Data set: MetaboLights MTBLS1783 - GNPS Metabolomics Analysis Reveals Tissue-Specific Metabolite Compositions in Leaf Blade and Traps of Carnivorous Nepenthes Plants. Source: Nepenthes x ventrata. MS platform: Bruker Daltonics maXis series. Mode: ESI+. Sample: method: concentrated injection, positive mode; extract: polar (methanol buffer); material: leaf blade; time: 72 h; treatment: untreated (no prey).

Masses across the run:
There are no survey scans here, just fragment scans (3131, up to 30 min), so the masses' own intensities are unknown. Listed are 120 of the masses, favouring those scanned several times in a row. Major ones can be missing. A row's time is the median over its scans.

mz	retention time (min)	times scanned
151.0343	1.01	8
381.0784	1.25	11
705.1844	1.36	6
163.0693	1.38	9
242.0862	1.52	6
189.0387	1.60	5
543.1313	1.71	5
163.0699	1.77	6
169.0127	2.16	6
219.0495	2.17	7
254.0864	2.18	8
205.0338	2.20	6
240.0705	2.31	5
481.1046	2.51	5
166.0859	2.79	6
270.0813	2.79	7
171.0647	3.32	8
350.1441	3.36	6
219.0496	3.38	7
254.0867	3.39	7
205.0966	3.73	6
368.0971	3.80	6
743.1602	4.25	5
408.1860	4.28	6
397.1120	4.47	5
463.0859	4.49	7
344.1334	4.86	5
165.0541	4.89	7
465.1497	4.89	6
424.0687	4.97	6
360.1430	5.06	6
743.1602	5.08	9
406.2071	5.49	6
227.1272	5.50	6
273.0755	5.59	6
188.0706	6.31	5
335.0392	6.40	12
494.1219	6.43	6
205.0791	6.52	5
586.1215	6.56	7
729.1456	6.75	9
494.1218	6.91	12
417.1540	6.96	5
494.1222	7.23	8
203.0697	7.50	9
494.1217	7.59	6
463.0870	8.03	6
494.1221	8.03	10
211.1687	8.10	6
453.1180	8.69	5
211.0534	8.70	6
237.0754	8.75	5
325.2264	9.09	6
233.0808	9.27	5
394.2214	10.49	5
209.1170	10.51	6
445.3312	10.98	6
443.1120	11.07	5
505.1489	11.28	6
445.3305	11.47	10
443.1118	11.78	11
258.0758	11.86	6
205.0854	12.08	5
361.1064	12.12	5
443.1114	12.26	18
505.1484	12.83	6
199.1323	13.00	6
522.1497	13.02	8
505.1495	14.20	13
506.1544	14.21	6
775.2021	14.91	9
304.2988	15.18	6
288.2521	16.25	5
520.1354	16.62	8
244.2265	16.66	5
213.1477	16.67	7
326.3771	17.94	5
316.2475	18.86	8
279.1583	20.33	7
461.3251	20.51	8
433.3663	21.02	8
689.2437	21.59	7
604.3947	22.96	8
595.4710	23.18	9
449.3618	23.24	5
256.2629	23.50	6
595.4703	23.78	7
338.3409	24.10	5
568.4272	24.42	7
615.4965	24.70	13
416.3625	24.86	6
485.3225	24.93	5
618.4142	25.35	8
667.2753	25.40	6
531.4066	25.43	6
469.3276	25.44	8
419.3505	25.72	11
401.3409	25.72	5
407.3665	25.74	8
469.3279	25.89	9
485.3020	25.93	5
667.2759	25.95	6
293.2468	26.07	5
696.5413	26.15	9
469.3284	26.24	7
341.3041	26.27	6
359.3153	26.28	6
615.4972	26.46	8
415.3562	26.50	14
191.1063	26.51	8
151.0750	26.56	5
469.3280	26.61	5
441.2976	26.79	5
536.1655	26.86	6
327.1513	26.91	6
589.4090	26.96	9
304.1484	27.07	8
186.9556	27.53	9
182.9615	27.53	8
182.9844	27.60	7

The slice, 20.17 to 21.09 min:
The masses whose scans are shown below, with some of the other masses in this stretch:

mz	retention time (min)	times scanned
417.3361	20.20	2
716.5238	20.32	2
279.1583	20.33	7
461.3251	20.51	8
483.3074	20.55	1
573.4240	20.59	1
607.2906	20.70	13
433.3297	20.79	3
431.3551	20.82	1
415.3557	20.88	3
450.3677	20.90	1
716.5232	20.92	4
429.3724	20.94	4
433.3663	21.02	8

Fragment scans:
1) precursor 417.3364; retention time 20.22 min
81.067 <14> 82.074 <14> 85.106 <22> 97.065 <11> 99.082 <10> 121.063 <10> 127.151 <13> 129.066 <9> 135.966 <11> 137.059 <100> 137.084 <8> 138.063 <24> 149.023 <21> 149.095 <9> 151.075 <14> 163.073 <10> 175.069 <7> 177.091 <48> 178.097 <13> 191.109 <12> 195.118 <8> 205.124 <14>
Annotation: Best ion formula, uncertain: C27H45O3+.
Assigned peaks: 97.065 = C6H9O+; 137.059 = C8H9O2+; 149.023 = C8H5O3+; 149.095 = C10H13O+; 151.075 = C9H11O2+; 177.091 = C11H13O2+

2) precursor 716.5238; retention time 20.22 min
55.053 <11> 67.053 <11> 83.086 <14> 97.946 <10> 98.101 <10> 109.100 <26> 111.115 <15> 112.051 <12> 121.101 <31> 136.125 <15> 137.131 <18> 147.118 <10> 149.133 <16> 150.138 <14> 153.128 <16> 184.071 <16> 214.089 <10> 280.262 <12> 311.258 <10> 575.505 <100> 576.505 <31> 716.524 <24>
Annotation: Best ion formula, uncertain: C39H75NO8P+.
Assigned peaks: 83.086 = C6H11+; 109.100 = C8H13+; 121.101 = C9H13+; 137.131 = C10H17+; 149.133 = C11H17+; 153.128 = C10H17O+; 280.262 = C18H34NO+; 311.258 = C19H35O3+; 716.524 = C39H75NO8P+ (precursor)

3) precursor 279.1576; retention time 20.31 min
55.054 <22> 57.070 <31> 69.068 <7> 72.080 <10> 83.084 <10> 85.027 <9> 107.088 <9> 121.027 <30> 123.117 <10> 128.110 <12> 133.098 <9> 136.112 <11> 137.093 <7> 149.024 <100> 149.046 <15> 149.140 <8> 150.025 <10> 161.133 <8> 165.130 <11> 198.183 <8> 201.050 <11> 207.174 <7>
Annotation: Ion formula C16H23O4+; adduct and structure open.

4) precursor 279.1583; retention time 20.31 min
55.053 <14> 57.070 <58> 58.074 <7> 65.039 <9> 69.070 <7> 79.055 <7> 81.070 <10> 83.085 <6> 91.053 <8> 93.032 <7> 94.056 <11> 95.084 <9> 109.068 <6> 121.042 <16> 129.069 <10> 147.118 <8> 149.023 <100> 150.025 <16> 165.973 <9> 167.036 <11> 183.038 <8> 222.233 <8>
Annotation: Ranked ion formulas (unconfirmed): C16H23O4+ 0.58. Top candidate: [M+H]+ of C16H22O4. If C16H23O4+: peaks explained: 149.023 C8H5O3+, 129.069 C10H9+, 91.053 C7H7+, 83.085 C6H11+, 81.070 C6H9+, 79.055 C6H7+, 69.070 C5H9+, 65.039 C5H5+, 57.070 C4H9+, 55.053 C4H7+. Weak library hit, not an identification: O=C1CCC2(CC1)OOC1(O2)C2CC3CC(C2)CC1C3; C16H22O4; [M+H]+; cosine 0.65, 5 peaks.

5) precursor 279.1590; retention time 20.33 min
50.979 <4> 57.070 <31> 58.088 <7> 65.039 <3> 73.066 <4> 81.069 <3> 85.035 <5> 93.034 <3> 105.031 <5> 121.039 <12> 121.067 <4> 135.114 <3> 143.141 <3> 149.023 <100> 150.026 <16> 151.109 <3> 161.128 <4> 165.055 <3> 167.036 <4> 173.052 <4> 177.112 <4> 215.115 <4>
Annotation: Likely formula C16H22O4 ([M+H]+, ion C16H23O4+). This scan alone may not settle the call.
Assigned peaks: 57.070 = C4H9+; 149.023 = C8H5O3+

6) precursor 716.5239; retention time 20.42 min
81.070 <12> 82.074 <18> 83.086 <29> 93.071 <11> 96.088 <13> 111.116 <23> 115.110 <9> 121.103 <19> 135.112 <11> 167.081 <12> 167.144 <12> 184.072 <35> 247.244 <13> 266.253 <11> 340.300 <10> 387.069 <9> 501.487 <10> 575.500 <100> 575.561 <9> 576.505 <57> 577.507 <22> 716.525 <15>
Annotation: Best ion formula, uncertain: C39H75NO8P+.
Assigned peaks: 81.070 = C6H9+; 83.086 = C6H11+; 111.116 = C8H15+; 184.072 = C5H15NO4P+; 340.300 = C24H38N+; 501.487 = C31H65O4+; 575.500 = C37H67O4+; 716.525 = C39H75NO8P+ (precursor)

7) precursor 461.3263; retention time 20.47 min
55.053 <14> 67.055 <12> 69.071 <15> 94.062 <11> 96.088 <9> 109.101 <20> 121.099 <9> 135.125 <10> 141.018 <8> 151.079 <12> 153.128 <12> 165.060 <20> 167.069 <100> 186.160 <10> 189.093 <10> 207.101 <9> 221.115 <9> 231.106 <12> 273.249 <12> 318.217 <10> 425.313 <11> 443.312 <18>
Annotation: Best ion formula, uncertain: C28H45O5+.
Assigned peaks: 55.053 = C4H7+; 109.101 = C8H13+; 141.018 = C6H5O4+; 153.128 = C10H17O+; 167.069 = C9H11O3+; 207.101 = C12H15O3+; 221.115 = C13H17O3+; 443.312 = C28H43O4+ (H2O lost)

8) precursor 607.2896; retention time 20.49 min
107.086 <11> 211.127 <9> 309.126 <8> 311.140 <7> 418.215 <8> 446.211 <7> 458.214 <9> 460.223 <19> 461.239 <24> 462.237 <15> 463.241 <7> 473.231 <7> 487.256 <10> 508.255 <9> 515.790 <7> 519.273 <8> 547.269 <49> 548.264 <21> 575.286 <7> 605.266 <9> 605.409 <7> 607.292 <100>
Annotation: Best ion formula, uncertain: C36H39N4O5+.
Assigned peaks: 107.086 = C8H11+; 211.127 = C7H19N2O5+; 309.126 = C23H17O+; 311.140 = C21H17N3+•; 418.215 = C30H28NO+; 446.211 = C31H28NO2+; 462.237 = C27H32N3O4+; 487.256 = C30H35N2O4+; 508.255 = C32H34N3O3+ (C4H5NO2 lost); 519.273 = C33H35N4O2+ (C3H4O3 lost); 547.269 = C34H35N4O3+ (C2H4O2 lost); 548.264 = C35H36N2O4+•; 607.292 = C36H39N4O5+ (precursor)

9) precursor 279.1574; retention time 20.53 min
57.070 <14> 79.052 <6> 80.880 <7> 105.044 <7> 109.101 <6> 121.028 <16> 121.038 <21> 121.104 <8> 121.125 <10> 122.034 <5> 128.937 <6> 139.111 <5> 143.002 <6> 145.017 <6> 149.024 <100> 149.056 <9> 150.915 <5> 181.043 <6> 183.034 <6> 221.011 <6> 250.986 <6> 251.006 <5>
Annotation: Likely formula C16H22O4 ([M+H]+, ion C16H23O4+).

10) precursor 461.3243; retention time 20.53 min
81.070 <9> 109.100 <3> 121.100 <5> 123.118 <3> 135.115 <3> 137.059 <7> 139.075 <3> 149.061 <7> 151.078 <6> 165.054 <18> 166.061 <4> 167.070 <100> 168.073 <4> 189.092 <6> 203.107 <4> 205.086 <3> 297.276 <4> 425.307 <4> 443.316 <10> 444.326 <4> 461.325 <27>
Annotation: Ion formula C28H45O5+; adduct and structure open.
Assigned peaks: 81.070 = C6H9+; 137.059 = C8H9O2+; 165.054 = C9H9O3+; 167.070 = C9H11O3+; 203.107 = C13H15O2+; 443.316 = C28H43O4+ (H2O lost); 461.325 = C28H45O5+ (precursor)

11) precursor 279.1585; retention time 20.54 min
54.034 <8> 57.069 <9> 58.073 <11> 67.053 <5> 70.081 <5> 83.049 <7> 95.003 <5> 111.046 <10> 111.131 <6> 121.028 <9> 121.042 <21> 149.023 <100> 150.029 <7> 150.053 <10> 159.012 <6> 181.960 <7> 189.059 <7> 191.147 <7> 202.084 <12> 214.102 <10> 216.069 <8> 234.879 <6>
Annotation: Likely formula C16H22O4 ([M+H]+, ion C16H23O4+).
Assigned peaks: 57.069 = C4H9+; 83.049 = C5H7O+; 121.028 = C7H5O2+; 149.023 = C8H5O3+
Candidates for C16H22O4 [M+H]+, with the chance of each: Dibutyl phthalate, CCCCOC(=O)c1ccccc1C(=O)OCCCC (0.25); Octyl hydrogen phthalate, CCCCCCCCOC(=O)c1ccccc1C(=O)O (0.08); Diisobutyl phthalate, CC(C)COC(=O)c1ccccc1C(=O)OCC(C)C (0.07); Butyl isobutyl phthalate, CCCCOC(=O)c1ccccc1C(=O)OCC(C)C (0.04); something else (0.56)

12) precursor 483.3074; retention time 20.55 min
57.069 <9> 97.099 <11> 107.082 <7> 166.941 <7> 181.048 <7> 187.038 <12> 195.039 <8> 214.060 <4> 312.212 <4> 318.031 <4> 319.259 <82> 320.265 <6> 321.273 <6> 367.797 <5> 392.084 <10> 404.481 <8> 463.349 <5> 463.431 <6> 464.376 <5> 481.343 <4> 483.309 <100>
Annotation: Ion formula C28H44NaO5+; adduct and structure open. This ion alone may not settle the call.
Assigned peaks: 57.069 = C4H9+; 181.048 = C9H9O4+; 187.038 = C11H7O3+; 319.259 = C19H36NaO2+; 483.309 = C28H44NaO5+ (precursor)

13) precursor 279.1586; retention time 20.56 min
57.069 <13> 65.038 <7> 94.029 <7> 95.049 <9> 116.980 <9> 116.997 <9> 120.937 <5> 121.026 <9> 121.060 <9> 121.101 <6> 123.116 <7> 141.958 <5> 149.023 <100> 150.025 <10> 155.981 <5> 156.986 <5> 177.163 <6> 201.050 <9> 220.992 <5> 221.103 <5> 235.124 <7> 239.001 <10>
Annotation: Likely formula C16H22O4 ([M+H]+, ion C16H23O4+).
Assigned peaks: 57.069 = C4H9+; 65.038 = C5H5+; 95.049 = C6H7O+; 121.101 = C9H13+; 123.116 = C9H15+; 149.023 = C8H5O3+; 177.163 = C13H21+

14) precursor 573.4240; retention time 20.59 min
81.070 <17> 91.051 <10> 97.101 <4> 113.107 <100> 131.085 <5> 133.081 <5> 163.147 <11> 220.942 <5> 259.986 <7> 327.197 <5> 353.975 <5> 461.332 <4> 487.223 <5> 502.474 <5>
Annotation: Small ions: 113.107 C6H13N2+, 81.070 C6H9+. No confident formula. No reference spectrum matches.

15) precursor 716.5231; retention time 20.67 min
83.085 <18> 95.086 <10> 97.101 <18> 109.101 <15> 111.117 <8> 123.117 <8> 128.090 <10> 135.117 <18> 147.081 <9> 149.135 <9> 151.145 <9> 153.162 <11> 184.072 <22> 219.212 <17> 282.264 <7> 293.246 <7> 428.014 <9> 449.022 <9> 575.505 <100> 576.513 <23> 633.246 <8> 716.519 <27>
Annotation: Ion formula C39H75NO8P+; adduct and structure open.
Assigned peaks: 83.085 = C6H11+; 95.086 = C7H11+; 97.101 = C7H13+; 109.101 = C8H13+; 111.117 = C8H15+; 153.162 = C11H21+; 184.072 = C5H15NO4P+; 293.246 = C19H33O2+; 575.505 = C37H67O4+; 716.519 = C39H75NO8P+ (precursor)

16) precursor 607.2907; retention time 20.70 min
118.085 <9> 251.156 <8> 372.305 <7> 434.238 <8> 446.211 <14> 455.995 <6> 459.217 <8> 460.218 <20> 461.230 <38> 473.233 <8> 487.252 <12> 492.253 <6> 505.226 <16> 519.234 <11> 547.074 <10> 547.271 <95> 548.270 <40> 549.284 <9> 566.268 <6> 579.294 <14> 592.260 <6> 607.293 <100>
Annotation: Best ion formula, uncertain: C36H39N4O5+.
Assigned peaks: 118.085 = C5H12NO2+; 446.211 = C31H28NO2+; 487.252 = C34H33NO2+•; 492.253 = C33H34NO3+; 547.271 = C34H35N4O3+ (C2H4O2 lost); 549.284 = C34H37N4O3+ (C2H2O2 lost); 579.294 = C35H39N4O4+ (CO lost); 607.293 = C36H39N4O5+ (precursor)

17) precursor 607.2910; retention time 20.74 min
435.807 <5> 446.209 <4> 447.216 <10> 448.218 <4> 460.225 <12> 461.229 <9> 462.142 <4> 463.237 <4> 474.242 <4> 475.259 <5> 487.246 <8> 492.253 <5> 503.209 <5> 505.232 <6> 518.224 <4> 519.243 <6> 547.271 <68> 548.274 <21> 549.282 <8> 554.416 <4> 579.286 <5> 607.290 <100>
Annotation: Best ion formula, uncertain: C36H39N4O5+.
Assigned peaks: 446.209 = C31H28NO2+; 460.225 = C32H30NO2+; 461.229 = C29H33O5+; 462.142 = C28H20N3O4+; 463.237 = C31H31N2O2+; 474.242 = C33H32NO2+; 492.253 = C33H34NO3+; 503.209 = C31H27N4O3+; 547.271 = C34H35N4O3+ (C2H4O2 lost); 549.282 = C34H37N4O3+ (C2H2O2 lost); 607.290 = C36H39N4O5+ (precursor)

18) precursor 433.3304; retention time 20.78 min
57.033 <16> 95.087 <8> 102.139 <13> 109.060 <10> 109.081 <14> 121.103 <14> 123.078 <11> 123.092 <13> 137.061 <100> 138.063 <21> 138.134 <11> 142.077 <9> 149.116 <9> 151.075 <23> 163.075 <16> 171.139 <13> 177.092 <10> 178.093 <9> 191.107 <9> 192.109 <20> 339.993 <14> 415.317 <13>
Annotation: Likely formula C27H44O4 ([M+H]+, ion C27H45O4+).

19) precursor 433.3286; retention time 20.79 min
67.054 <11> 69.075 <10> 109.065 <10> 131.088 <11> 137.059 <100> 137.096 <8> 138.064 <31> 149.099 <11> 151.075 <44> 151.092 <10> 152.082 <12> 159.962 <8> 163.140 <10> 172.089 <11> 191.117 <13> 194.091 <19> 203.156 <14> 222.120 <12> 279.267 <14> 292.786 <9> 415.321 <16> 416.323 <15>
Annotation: Best ion formula, uncertain: C27H45O4+.
Assigned peaks: 67.054 = C5H7+; 109.065 = C7H9O+; 137.059 = C8H9O2+; 137.096 = C9H13O+; 151.075 = C9H11O2+; 152.082 = C9H12O2+•; 172.089 = C12H12O+•; 279.267 = C19H35O+; 415.321 = C27H43O3+ (H2O lost)
Candidates for C27H44O4 [M+H]+, with the chance of each: Cc1cc(O)cc2c1OC(C)(CCCC(C)CCCC(C)CCCC(C)C(=O)O)CC2 (0.15); something else (0.85)

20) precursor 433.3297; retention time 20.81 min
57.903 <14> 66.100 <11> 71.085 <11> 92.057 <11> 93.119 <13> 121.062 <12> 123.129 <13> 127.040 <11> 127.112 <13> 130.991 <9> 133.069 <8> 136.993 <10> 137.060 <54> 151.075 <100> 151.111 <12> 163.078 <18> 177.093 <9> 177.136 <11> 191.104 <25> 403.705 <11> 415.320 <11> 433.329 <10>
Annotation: Ion formula C27H45O4+; adduct and structure open.
Assigned peaks: 71.085 = C5H11+; 137.060 = C8H9O2+; 151.075 = C9H11O2+; 151.111 = C10H15O+; 415.320 = C27H43O3+ (H2O lost); 433.329 = C27H45O4+ (precursor)
Candidates for C27H44O4 [M+H]+, with the chance of each: Cc1cc(O)cc2c1OC(C)(CCCC(C)CCCC(C)CCCC(C)C(=O)O)CC2 (0.29); something else (0.71)

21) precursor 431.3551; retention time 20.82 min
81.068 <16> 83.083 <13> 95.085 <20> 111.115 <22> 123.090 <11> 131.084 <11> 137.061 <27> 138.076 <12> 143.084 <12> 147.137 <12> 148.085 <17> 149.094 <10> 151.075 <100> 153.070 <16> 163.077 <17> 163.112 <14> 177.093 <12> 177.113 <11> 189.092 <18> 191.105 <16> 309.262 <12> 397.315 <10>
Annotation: Small ions: 147.137 C8H19O2+, 131.084 C10H11+, 95.085 C7H11+. No confident formula. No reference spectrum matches.

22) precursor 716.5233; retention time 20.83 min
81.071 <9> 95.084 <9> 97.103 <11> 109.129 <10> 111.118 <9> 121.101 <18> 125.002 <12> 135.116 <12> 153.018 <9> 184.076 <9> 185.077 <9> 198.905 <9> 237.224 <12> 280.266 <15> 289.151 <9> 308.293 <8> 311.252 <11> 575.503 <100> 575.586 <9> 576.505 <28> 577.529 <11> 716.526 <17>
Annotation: Ion formula C39H75NO8P+; adduct and structure open.
Assigned peaks: 121.101 = C9H13+; 135.116 = C10H15+; 153.018 = C7H5O4+; 184.076 = C12H10NO+; 308.293 = C20H38NO+; 575.503 = C37H67O4+; 716.526 = C39H75NO8P+ (precursor)

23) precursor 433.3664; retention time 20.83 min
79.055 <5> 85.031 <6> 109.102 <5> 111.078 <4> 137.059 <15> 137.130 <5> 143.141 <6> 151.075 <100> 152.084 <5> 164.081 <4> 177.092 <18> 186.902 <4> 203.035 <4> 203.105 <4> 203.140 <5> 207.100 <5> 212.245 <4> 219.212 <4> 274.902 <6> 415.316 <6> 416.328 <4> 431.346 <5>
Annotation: Likely formula C28H48O3 ([M+H]+, ion C28H49O3+).
Assigned peaks: 137.059 = C8H9O2+; 151.075 = C9H11O2+; 207.100 = C12H15O3+
Candidates for C28H48O3 [M+H]+, with the chance of each: 13'-Hydroxy-gamma-tocopherol, Cc1c(O)cc2c(c1C)OC(C)(CCCC(C)CCCC(C)CCCC(C)CO)CC2 (0.14); Cc1cc(O)c(CO)c2c1OC(C)(CCCC(C)CCCC(C)CCCC(C)C)CC2 (0.04); something else (0.82)

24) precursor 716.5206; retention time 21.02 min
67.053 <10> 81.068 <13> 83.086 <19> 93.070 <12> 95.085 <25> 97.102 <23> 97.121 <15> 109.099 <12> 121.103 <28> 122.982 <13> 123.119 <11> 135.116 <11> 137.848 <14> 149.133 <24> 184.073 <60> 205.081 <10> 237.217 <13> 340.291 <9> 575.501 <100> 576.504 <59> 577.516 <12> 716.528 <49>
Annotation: Ion formula C39H75NO8P+; adduct and structure open.
Assigned peaks: 67.053 = C5H7+; 83.086 = C6H11+; 93.070 = C7H9+; 95.085 = C7H11+; 135.116 = C10H15+; 184.073 = C5H15NO4P+; 575.501 = C37H67O4+; 577.516 = C37H69O4+; 716.528 = C39H75NO8P+ (precursor)

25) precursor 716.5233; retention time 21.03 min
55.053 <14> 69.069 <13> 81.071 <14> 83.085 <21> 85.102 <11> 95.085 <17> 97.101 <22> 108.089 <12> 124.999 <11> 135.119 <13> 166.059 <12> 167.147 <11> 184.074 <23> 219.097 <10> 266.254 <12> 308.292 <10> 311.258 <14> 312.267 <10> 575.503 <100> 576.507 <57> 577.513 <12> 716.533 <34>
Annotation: Ion formula C39H75NO8P+; adduct and structure open.
Assigned peaks: 81.071 = C6H9+; 83.085 = C6H11+; 85.102 = C6H13+; 95.085 = C7H11+; 97.101 = C7H13+; 124.999 = C2H6O4P+; 308.292 = C20H38NO+; 311.258 = C19H35O3+; 312.267 = C22H34N+; 575.503 = C37H67O4+; 576.507 = C33H71NO4P+

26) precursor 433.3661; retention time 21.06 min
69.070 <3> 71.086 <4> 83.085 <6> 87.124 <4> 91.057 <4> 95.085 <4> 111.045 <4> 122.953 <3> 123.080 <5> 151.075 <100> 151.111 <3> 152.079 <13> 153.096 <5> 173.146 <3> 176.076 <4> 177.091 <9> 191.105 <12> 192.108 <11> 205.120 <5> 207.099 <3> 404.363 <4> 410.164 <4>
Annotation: Likely formula C28H48O3 ([M+H]+, ion C28H49O3+).
Assigned peaks: 83.085 = C6H11+; 123.080 = C8H11O+; 151.075 = C9H11O2+; 177.091 = C11H13O2+; 191.105 = C12H15O2+

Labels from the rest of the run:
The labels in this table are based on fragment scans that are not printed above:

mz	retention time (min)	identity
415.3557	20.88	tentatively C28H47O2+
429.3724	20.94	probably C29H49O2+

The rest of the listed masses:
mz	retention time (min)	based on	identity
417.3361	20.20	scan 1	tentatively C27H45O3+
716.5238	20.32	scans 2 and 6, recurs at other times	tentatively C39H75NO8P+ (perhaps background, or a peak's tail)
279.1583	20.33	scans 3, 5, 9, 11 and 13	probably C16H22O4 [M+H]+
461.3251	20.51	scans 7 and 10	tentatively C28H45O5+
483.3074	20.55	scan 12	probably C28H44NaO5+
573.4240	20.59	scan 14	unlabelled
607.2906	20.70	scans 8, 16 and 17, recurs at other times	tentatively C36H39N4O5+ (perhaps background, or a peak's tail)
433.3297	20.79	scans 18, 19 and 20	probably C27H44O4 [M+H]+
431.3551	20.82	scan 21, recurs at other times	unlabelled (perhaps background, or a peak's tail)
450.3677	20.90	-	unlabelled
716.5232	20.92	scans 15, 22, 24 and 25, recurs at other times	C39H75NO8P+ (perhaps background, or a peak's tail)
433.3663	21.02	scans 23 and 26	probably C28H48O3 [M+H]+